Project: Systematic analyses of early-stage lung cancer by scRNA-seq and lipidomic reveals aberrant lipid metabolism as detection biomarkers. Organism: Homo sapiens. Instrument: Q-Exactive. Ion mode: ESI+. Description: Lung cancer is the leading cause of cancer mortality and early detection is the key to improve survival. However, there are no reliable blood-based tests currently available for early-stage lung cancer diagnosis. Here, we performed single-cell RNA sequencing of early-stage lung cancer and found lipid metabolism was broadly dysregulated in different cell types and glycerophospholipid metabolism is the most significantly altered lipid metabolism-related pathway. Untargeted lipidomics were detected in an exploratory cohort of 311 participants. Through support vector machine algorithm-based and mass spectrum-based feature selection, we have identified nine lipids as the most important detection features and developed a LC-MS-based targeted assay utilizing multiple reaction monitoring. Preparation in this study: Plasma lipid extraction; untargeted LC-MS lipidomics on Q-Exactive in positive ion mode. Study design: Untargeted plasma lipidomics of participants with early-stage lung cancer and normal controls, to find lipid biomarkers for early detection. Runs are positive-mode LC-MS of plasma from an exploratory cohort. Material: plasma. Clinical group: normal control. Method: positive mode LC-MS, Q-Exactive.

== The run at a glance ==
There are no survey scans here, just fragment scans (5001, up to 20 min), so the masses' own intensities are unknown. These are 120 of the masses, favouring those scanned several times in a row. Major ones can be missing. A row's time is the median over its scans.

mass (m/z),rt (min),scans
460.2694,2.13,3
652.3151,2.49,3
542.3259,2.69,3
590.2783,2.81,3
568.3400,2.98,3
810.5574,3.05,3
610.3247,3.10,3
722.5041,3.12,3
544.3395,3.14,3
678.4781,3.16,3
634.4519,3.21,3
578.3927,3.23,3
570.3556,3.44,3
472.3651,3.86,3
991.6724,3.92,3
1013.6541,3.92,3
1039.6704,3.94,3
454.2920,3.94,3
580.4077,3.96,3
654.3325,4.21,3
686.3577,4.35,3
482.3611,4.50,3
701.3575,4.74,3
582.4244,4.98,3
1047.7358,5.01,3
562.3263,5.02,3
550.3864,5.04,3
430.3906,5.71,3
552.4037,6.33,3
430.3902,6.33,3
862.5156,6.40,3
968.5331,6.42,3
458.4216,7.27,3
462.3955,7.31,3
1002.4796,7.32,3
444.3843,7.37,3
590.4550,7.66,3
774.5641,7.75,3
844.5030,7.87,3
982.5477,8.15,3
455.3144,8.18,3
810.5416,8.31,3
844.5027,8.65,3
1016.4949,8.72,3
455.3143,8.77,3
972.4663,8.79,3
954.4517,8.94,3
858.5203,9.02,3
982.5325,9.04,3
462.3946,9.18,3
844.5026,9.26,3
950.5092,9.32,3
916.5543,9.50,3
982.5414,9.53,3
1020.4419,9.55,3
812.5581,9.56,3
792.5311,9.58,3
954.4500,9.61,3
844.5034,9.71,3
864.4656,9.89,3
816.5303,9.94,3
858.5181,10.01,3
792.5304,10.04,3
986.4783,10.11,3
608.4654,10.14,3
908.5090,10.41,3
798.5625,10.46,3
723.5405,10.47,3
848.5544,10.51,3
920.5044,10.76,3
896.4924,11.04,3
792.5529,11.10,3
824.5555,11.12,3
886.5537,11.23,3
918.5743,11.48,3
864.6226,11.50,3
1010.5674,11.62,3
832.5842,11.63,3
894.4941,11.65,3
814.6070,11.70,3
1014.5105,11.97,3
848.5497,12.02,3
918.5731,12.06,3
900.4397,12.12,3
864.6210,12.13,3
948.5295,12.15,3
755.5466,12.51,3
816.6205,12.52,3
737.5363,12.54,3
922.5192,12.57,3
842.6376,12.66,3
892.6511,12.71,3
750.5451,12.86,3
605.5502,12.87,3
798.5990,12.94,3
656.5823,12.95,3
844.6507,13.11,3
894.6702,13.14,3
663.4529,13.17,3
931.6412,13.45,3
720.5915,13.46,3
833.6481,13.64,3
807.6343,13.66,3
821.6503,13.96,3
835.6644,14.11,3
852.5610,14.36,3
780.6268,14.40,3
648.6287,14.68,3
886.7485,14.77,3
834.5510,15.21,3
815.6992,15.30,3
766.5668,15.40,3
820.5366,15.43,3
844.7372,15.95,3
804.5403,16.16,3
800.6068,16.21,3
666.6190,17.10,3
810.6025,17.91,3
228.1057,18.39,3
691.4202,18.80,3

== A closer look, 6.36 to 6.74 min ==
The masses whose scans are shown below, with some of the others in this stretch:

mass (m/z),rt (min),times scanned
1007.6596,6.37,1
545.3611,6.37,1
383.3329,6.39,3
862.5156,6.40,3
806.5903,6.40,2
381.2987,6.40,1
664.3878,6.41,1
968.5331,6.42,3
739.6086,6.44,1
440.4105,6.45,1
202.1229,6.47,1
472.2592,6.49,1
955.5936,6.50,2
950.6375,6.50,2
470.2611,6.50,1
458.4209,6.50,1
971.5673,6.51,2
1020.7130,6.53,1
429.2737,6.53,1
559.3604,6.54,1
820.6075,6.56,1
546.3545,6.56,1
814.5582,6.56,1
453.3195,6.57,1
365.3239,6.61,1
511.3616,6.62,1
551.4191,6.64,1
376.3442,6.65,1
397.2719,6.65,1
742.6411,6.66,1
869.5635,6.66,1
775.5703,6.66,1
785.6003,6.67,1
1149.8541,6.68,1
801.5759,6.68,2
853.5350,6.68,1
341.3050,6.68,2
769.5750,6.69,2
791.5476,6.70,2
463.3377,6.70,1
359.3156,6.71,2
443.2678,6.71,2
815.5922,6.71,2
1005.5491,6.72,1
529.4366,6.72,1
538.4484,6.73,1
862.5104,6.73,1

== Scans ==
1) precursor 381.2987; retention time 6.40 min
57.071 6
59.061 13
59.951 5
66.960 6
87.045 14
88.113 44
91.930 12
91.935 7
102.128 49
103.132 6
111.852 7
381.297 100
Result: Tentative composition C21H42NaO4+. This scan alone may not settle the call. Much of the strong signal is not assigned to this ion.

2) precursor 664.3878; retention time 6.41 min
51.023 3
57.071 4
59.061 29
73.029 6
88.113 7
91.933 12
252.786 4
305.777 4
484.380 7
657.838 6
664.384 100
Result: Low-mass fragments fit 88.113 C5H14N+, 73.029 C3H5O2+, 59.061 C2H7N2+, 57.071 C4H9+. Formula: undetermined. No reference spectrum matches.

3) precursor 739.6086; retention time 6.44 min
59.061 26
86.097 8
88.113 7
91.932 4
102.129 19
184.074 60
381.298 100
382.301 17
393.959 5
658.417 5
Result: Low-mass fragments fit 102.129 C6H16N+, 88.113 C5H14N+, 86.097 C5H12N+, 59.061 C2H7N2+. Formula: undetermined. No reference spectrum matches.

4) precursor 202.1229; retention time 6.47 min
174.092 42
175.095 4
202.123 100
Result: [M+H]+ of C13H15NO; best candidate, uncertain: 6-ethoxy-2,4-dimethylquinoline, CCOc1ccc2nc(C)cc(C)c2c1. Estimated probability 0.66.
Peak formulas, by exact mass:
202.123 precursor
174.092 C11H12NO+ (C2H4 lost)
Chance of each structure for C13H15NO [M+H]+:
6-ethoxy-2,4-dimethylquinoline, CCOc1ccc2nc(C)cc(C)c2c1, p=0.66
not listed, p=0.34

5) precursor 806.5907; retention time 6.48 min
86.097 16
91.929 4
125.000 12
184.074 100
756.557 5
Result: A weak lead: PC 35:1;O2, C43H84NO10P, [M+H]+. Estimated probability 0.57.
Peak formulas, by exact mass:
756.557 C42H79NO8P+
125.000 C2H6O4P+
86.097 C5H12N+

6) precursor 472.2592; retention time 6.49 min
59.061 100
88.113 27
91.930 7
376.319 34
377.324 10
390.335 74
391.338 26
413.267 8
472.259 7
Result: Low-mass fragments fit 88.113 C5H14N+, 59.061 C2H7N2+. Formula: undetermined. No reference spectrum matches.

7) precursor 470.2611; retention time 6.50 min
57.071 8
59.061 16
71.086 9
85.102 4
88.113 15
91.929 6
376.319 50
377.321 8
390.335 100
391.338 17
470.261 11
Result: Tentative composition C23H46BrNNaO2+. Estimated probability 0.66.
Peak formulas, by exact mass:
470.261 precursor
390.335 C23H45NNaO2+ (HBr lost)
376.319 C22H43NNaO2+ (CH3Br lost)
88.113 C5H14N+
85.102 C6H13+
71.086 C5H11+
57.071 C4H9+
Chance of each structure for C23H46BrNO2 [M+Na]+:
23-bromo-N-hydroxytricosanamide, O=C(CCCCCCCCCCCCCCCCCCCCCCBr)NO, p=0.07
N-bromo-N-hydroxytricosanamide, CCCCCCCCCCCCCCCCCCCCCCC(=O)N(O)Br, p=0.03
not listed, p=0.90

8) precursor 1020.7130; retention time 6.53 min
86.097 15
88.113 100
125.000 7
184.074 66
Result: Low-mass fragments fit 88.113 C5H14N+, 86.097 C5H12N+. Formula: undetermined. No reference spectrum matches.

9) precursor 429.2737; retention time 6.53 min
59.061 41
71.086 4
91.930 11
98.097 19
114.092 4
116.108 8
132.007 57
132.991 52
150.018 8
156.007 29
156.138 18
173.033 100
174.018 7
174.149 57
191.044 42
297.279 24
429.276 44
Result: Low-mass fragments fit 98.097 C6H12N+, 59.061 C2H7N2+. Formula: undetermined. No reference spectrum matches.

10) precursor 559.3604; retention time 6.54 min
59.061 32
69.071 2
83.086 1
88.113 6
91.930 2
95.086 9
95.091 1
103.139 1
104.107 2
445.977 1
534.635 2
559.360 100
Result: Low-mass fragments fit 95.086 C7H11+, 88.113 C5H14N+, 69.071 C5H9+, 59.061 C2H7N2+. Formula: undetermined. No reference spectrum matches.

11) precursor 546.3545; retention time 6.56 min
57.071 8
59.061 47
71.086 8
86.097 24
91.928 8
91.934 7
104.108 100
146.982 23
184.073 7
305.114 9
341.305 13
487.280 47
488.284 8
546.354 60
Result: A weak lead: LPC 18:0, C26H54NO7P, [M+Na]+. Estimated probability 0.59.
Peak formulas, by exact mass:
546.354 precursor
487.280 C23H45NaO7P+ (C3H9N lost)
341.305 C21H41O3+
305.114 C11H23NaO6P+
146.982 C2H5NaO4P+
104.108 C5H14NO+
86.097 C5H12N+
71.086 C5H11+
57.071 C4H9+

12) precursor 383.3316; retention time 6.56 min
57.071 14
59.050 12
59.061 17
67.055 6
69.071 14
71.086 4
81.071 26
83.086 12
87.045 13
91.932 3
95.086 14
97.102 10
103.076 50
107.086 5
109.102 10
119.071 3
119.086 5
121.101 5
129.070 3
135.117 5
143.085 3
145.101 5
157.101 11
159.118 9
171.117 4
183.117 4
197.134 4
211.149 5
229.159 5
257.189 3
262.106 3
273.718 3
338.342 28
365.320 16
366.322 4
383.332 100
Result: Tentative composition C27H43O+. Estimated probability 0.82. Likely class: Steroids and steroid derivatives.
Peak formulas, by exact mass:
383.332 precursor
365.320 C27H41+ (H2O lost)
229.159 C16H21O+ (C11H22 lost)
211.149 C16H19+ (C11H24O lost)
197.134 C15H17+ (C12H26O lost)
183.117 C14H15+
171.117 C13H15+
159.118 C12H15+
157.101 C12H13+
145.101 C11H13+
143.085 C11H11+
135.117 C10H15+
129.070 C10H9+
121.101 C9H13+
119.086 C9H11+
109.102 C8H13+
107.086 C8H11+
97.102 C7H13+
95.086 C7H11+
83.086 C6H11+
81.071 C6H9+
71.086 C5H11+
69.071 C5H9+
67.055 C5H7+
59.050 C3H7O+
57.071 C4H9+
Chance of each structure for C27H42O [M+H]+:
CC(C)CCCC(C)C1CCC2C3=CC=C4CC(O)C=CC4(C)C3CCC21C, p=0.29
3,5-cholestadien-7-one, CC(C)CCCC(C)C1CCC2C3C(=O)C=C4C=CCCC4(C)C3CCC12C, p=0.05
not listed, p=0.66

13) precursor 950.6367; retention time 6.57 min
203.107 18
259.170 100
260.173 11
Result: Tentative composition C56H88NO11+. Estimated probability 0.51.
Peak formulas, by exact mass:
259.170 C17H23O2+
203.107 C13H15O2+

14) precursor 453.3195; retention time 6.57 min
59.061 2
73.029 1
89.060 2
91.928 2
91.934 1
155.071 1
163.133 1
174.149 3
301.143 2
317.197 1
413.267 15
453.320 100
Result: Tentative composition C24H46NaO6+. This scan alone may not settle the call.

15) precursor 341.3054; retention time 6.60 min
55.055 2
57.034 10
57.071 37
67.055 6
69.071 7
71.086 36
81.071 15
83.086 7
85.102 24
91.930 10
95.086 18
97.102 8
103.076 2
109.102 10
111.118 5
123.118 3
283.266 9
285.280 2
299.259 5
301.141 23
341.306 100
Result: Probably MG 18:0, C21H42O4, as [M+H-H2O]+. Estimated probability 0.90.
Peak formulas, by exact mass:
341.306 precursor
299.259 C18H35O3+ (C3H6 lost)
285.280 C18H37O2+ (C3H4O lost)
283.266 C18H35O2+ (C3H6O lost)
123.118 C9H15+
111.118 C8H15+
109.102 C8H13+
103.076 C5H11O2+
97.102 C7H13+
95.086 C7H11+
85.102 C6H13+
83.086 C6H11+
81.071 C6H9+
71.086 C5H11+
69.071 C5H9+
67.055 C5H7+
57.071 C4H9+
57.034 C3H5O+
55.055 C4H7+

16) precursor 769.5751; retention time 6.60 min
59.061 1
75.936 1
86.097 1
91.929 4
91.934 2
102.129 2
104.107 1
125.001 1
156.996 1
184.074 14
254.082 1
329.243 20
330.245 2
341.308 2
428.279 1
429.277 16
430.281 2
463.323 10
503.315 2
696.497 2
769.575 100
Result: Low-mass fragments fit 104.107 C5H14NO+, 102.129 C6H16N+, 59.061 C2H7N2+. Formula: undetermined. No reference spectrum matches.

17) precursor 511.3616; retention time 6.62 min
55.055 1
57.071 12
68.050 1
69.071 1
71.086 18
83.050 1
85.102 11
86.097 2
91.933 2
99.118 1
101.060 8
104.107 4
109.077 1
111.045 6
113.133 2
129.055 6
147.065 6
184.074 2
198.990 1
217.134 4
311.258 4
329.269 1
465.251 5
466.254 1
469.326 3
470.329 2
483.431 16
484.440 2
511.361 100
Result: Low-mass fragments fit 113.133 C8H17+, 109.077 C6H9N2+, 104.107 C5H14NO+, 99.118 C7H15+, 86.097 C5H12N+, 85.102 C6H13+, 71.086 C5H11+, 69.071 C5H9+, 68.050 C4H6N+, 57.071 C4H9+. Formula: undetermined. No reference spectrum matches.

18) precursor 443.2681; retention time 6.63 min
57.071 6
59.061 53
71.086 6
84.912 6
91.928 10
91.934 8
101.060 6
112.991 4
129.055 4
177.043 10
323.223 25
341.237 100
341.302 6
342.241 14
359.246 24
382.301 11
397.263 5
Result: Low-mass fragments fit 71.086 C5H11+, 59.061 C2H7N2+, 57.071 C4H9+. Formula: undetermined. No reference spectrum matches.

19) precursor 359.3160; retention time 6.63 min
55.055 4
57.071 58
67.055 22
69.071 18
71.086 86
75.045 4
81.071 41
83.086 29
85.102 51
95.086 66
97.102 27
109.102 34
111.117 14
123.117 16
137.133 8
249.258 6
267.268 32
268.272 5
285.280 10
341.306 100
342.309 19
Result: Elutes with scan 15, and the two masses fit one molecule, C21H42O4, as [M+H-H2O]+ there and [M+H]+ here. C21H42O4, seen as [M+H]+: MG 18:0.
Peak formulas, by exact mass:
341.306 C21H41O3+ (H2O lost)
285.280 C18H37O2+ (C3H6O2 lost)
267.268 C18H35O+ (C3H8O3 lost)
249.258 C18H33+
137.133 C10H17+
123.117 C9H15+
111.117 C8H15+
109.102 C8H13+
97.102 C7H13+
95.086 C7H11+
85.102 C6H13+
83.086 C6H11+
81.071 C6H9+
75.045 C3H7O2+
71.086 C5H11+
69.071 C5H9+
67.055 C5H7+
57.071 C4H9+
55.055 C4H7+

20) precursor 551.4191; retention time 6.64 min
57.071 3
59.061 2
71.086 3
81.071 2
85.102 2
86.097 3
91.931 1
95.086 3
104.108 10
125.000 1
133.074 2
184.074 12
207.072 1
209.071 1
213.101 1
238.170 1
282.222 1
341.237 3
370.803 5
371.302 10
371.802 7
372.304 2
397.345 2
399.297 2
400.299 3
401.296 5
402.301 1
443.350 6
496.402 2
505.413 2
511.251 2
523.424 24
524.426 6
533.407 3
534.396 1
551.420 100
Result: Tentative composition C28H60N2O6P+. Estimated probability 0.75.
Peak formulas, by exact mass:
551.420 precursor
534.396 C28H57NO6P+ (NH3 lost)
523.424 C27H60N2O5P+ (CO lost)
505.413 C27H58N2O4P+ (CH2O2 lost)
397.345 C23H45N2O3+
213.101 C6H18N2O4P+
209.071 C6H14N2O4P+
104.108 C5H14NO+
95.086 C7H11+
86.097 C5H12N+
85.102 C6H13+
81.071 C6H9+
71.086 C5H11+
59.061 C2H7N2+
57.071 C4H9+
Chance of each structure for C28H59N2O6P [M+H]+:
CCCCCCCCCCCCCCCCCC(=O)NCC(COP(=O)([O-])OCC[N+](C)(C)C)OCC, p=0.17
not listed, p=0.83

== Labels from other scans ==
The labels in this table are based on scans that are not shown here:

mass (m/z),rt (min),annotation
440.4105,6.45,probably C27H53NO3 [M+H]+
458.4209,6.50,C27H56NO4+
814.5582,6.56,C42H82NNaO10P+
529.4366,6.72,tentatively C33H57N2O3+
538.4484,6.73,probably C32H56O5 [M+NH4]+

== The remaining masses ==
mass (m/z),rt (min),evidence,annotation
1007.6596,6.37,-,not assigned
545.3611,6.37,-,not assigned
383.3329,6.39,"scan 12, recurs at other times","tentatively C27H43O+ (perhaps background, or a peak's tail)"
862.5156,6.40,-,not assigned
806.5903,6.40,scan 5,"tentatively PC 35:1;O2, C43H84NO10P [M+H]+"
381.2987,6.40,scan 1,tentatively C21H42NaO4+ (the spectrum may be mixed)
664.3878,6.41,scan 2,not assigned
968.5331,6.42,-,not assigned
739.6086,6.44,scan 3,not assigned
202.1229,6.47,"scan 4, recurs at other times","tentatively 6-ethoxy-2,4-dimethylquinoline, C13H15NO [M+H]+ (perhaps background, or a peak's tail)"
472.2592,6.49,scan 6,not assigned
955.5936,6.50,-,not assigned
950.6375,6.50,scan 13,tentatively C56H88NO11+
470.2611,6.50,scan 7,tentatively C23H46BrNNaO2+
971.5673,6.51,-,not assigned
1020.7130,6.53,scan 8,not assigned
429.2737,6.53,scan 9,not assigned
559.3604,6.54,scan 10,not assigned
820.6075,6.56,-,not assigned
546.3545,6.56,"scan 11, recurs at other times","tentatively LPC 18:0, C26H54NO7P [M+Na]+ (perhaps background, or a peak's tail)"
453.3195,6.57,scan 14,tentatively C24H46NaO6+
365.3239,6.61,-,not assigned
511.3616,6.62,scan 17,not assigned
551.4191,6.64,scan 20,tentatively C28H60N2O6P+
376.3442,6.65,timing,probably [M+NH4]+ of the molecule that gives 359.3156 (putatively MG 18:0)
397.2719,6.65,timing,probably [M+K]+ of the molecule that gives 359.3156 (putatively MG 18:0)
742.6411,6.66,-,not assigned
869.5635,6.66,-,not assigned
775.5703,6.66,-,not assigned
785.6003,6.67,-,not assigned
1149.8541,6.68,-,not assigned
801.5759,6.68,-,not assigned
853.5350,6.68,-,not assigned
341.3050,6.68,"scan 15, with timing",probably [M+H-H2O]+ of the molecule that gives 359.3156 (putatively MG 18:0)
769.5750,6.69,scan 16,not assigned
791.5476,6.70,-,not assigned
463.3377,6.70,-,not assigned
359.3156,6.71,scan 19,"putatively MG 18:0, C21H42O4 [M+H]+"
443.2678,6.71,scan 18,not assigned
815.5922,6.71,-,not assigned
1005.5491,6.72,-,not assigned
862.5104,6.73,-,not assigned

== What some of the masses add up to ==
- At 6.71 min, 4 masses probably come from one molecule, putatively MG 18:0 (C21H42O4): 359.3156 [M+H]+, 376.3442 [M+NH4]+, 397.2719 [M+K]+ and 341.3050 [M+H-H2O]+.